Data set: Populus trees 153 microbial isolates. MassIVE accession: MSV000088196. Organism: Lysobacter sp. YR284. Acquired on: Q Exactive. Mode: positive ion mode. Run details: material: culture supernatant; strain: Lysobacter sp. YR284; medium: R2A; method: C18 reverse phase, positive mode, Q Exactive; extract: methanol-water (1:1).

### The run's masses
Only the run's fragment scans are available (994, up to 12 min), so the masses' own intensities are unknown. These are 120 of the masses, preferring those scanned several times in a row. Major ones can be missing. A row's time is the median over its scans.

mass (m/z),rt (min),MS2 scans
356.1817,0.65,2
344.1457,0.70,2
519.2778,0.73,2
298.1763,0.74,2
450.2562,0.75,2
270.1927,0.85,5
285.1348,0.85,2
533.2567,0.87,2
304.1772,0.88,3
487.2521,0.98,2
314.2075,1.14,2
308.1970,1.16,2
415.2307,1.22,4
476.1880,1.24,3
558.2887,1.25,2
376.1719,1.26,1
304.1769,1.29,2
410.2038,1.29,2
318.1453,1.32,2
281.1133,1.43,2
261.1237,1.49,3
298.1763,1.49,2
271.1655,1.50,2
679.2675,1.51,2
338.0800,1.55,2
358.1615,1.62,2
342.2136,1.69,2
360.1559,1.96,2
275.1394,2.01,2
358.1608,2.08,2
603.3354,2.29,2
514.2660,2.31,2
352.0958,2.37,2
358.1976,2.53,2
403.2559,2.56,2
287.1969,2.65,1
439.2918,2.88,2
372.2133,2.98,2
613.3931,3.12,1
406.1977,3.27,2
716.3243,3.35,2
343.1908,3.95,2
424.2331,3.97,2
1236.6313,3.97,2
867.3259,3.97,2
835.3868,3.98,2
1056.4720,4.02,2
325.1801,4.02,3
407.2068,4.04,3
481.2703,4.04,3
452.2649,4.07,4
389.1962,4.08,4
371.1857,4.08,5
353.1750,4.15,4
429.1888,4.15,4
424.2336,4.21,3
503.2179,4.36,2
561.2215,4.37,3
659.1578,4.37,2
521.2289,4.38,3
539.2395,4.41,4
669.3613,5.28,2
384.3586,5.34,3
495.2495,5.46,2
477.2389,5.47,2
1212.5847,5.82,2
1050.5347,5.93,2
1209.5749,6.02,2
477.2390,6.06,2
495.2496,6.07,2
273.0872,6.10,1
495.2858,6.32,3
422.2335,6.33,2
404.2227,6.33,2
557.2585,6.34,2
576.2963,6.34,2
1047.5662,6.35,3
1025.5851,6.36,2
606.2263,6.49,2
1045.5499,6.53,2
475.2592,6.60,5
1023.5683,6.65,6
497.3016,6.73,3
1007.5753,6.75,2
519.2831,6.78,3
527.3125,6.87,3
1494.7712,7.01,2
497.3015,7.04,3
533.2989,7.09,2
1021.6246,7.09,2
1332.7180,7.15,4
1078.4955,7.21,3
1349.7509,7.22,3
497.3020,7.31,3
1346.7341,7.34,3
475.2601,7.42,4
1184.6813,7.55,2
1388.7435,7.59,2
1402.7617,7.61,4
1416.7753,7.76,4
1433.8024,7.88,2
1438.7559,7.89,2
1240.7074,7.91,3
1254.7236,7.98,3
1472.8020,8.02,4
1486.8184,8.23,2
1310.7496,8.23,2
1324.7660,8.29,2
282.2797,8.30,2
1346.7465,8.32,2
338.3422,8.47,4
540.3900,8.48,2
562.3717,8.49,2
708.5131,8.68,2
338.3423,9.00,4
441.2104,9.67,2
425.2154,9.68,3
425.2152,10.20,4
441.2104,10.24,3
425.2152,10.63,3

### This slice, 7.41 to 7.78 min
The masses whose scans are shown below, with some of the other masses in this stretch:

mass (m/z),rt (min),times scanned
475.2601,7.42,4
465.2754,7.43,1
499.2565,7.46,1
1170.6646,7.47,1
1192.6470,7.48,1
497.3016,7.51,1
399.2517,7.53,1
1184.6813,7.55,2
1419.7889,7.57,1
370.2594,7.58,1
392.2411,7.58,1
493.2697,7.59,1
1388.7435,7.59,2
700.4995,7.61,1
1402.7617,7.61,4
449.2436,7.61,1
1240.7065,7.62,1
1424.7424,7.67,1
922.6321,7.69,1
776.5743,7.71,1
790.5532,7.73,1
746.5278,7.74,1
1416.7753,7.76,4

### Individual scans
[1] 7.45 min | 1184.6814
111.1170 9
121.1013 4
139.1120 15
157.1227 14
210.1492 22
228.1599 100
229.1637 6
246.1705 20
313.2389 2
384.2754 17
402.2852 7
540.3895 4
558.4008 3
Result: Tentative composition C58H103O24+. The selected precursor is its M+1 isotope peak.

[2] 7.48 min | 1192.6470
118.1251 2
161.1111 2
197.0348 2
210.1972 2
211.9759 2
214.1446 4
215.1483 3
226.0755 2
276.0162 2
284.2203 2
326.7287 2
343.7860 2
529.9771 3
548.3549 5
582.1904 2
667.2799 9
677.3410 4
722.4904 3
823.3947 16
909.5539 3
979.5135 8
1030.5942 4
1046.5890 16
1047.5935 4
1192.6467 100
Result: Neutral losses: C6H10O4 to 1046.5890, C6H10O5 to 1030.5942.

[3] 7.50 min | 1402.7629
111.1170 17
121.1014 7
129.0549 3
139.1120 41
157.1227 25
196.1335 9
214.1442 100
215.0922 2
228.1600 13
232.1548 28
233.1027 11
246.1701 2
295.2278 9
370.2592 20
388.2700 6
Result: Low-mass fragments fit 157.1227 C9H17O2+, 139.1120 C9H15O+, 121.1014 C9H13+, 111.1170 C8H15+.

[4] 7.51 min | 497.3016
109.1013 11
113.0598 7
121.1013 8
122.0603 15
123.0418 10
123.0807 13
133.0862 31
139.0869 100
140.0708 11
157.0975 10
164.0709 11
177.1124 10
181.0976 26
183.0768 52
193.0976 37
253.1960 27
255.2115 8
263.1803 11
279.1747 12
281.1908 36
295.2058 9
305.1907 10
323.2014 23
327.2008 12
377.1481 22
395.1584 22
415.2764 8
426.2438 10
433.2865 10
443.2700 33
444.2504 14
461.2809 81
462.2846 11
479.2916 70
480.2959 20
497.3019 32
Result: Fragments: 479.2916 C29H39N2O4+, 461.2809 C29H37N2O3+, 139.0869 C7H11N2O+. Ion C29H41N2O5+, likely [M+H]+ of C29H40N2O5; structure open.

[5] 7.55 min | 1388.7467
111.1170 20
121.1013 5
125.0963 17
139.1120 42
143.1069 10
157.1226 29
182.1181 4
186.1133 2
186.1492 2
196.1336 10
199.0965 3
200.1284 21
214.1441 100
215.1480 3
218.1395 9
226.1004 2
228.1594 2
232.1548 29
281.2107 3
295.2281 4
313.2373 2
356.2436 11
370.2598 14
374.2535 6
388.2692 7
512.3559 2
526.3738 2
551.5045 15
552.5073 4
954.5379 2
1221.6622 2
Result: Low-mass fragments fit 157.1226 C9H17O2+, 143.1069 C8H15O2+, 139.1120 C9H15O+, 125.0963 C8H13O+, 111.1170 C8H15+.

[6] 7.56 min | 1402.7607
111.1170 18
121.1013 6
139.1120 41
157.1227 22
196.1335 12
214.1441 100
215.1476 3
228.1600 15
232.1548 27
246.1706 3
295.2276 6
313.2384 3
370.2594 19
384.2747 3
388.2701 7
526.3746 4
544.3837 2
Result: Low-mass fragments fit 157.1227 C9H17O2+, 139.1120 C9H15O+, 121.1013 C9H13+, 111.1170 C8H15+.

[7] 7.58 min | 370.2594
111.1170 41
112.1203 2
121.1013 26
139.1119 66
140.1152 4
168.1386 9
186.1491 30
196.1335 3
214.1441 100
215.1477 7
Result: Composition C20H36NO5+; not identified further.

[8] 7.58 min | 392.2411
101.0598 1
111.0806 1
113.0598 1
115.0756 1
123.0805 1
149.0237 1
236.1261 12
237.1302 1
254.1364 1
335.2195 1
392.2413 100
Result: Composition C20H35NNaO5+; not identified further. Another ion of the same compound would help confirm this.

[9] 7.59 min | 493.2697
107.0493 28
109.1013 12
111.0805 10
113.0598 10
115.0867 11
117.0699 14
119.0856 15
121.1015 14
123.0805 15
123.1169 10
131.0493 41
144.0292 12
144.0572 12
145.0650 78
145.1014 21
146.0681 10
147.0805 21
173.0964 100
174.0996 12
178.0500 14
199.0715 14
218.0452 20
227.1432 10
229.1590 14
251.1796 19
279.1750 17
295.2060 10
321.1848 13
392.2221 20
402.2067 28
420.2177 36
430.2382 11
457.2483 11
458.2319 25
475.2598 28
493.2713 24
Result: Fragment formulas: 420.2177 C26H30NO4+, 173.0964 C12H13O+, 145.0650 C10H9O+, 131.0493 C9H7O+. Composition C29H37N2O5+; not identified further.

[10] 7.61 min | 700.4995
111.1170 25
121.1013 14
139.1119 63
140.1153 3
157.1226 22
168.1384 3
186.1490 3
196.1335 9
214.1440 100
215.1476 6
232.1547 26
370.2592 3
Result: Tentative formulas, best first: C38H70NO10+, score 0.82. Assuming C38H70NO10+: fragments: 232.1547 C11H22NO4+, 214.1440 C11H20NO3+, 157.1226 C9H17O2+, 139.1119 C9H15O+, 121.1013 C9H13+, 111.1170 C8H15+.

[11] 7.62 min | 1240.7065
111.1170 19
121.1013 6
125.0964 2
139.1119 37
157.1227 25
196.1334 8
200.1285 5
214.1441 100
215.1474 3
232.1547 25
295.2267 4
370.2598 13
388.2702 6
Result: Low-mass fragments fit 157.1227 C9H17O2+, 139.1119 C9H15O+, 121.1013 C9H13+, 111.1170 C8H15+.

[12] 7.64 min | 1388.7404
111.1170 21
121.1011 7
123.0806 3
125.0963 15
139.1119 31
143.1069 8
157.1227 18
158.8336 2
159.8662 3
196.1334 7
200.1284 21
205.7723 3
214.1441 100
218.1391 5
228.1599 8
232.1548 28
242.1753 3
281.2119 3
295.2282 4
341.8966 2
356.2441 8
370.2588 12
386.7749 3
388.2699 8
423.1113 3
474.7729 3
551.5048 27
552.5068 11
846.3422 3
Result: Low-mass fragments fit 157.1227 C9H17O2+, 143.1069 C8H15O2+, 139.1119 C9H15O+, 125.0963 C8H13O+, 111.1170 C8H15+.

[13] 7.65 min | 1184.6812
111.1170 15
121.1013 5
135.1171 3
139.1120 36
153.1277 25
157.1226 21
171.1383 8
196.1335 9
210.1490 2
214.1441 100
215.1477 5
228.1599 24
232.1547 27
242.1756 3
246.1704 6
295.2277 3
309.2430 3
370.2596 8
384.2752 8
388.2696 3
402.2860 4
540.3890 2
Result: Low-mass fragments fit 171.1383 C10H19O2+, 157.1226 C9H17O2+, 153.1277 C10H17O+, 139.1120 C9H15O+, 111.1170 C8H15+.

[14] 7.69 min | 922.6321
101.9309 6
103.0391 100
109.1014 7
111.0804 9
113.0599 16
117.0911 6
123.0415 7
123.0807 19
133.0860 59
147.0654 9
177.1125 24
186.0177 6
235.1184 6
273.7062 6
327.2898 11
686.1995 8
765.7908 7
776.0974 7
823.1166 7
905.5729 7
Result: Low-mass fragments fit 133.0860 C6H13O3+, 123.0807 C8H11O+, 113.0599 C6H9O2+, 111.0804 C7H11O+, 103.0391 C4H7O3+. Possible markers: 133.0860 (polyethylene glycol unit).

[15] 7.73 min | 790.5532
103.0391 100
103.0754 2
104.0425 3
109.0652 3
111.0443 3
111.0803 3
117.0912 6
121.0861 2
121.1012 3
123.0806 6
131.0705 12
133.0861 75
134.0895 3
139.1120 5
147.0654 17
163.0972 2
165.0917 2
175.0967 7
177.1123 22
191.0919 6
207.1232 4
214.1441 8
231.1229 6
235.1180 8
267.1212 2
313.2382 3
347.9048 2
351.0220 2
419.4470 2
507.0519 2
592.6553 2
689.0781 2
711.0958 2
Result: Ion C38H80NO15+, likely [M+NH4]+ of C38H76O15; structure open.
Structure candidates for C38H76O15 [M+NH4]+, most likely first: CCCCCCCCOCCOCCOCCOCCOCCOCCOCCOCCOCCOCCOCCOCCOCC(=O)OC(C)(C)C 11%; CCCCCCCCCCCCOCCOCCOCCOCCOCCOCCOCCOCCOCCOCCOCCOCCOCC(=O)O 4%; something else 85%

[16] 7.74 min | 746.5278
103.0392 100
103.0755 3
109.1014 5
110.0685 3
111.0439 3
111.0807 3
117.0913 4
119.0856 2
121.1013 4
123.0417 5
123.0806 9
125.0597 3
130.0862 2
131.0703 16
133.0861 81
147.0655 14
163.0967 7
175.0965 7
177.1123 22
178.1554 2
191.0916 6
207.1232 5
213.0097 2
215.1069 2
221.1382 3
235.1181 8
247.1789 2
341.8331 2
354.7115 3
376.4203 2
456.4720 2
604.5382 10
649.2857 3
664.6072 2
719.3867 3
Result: Fragment formulas: 177.1123 C8H17O4+, 133.0861 C6H13O3+, 103.0392 C4H7O3+. Ion C36H76NO14+, likely [M+NH4]+ of C36H72O14; structure open. Likely class: Carboxylic acids and derivatives.
Structure candidates for C36H72O14 [M+NH4]+, most likely first: CCCCCCCCCCCCOCCOCCOCCOCCOCCOCCOCCOCCOCCOCCOCCOCC(=O)O 21%; CCCCCCCCOCCOCCOCCOCCOCCOCCOCCOCCOCCOCCOCCOCC(=O)OC(C)(C)C 19%; something else 60%

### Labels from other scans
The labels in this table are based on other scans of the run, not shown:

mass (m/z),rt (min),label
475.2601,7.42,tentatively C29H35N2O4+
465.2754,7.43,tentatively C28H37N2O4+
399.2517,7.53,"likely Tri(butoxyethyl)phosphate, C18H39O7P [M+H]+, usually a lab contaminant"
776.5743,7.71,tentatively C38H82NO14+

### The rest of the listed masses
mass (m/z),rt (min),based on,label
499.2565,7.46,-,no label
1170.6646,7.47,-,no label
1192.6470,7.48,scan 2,no label
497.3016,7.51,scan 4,probably C29H40N2O5 [M+H]+
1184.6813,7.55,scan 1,perhaps an isotope peak of C58H103O24+
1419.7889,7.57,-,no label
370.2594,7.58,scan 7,C20H36NO5+
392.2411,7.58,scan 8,probably C20H35NNaO5+
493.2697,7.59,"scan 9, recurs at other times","C29H37N2O5+ (perhaps background, or a peak's tail)"
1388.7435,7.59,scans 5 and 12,no label
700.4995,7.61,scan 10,no label
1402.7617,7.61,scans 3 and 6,no label
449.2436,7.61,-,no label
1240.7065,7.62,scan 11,no label
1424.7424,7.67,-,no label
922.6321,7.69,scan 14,no label
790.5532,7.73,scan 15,probably C38H76O15 [M+NH4]+
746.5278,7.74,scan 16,probably C36H72O14 [M+NH4]+
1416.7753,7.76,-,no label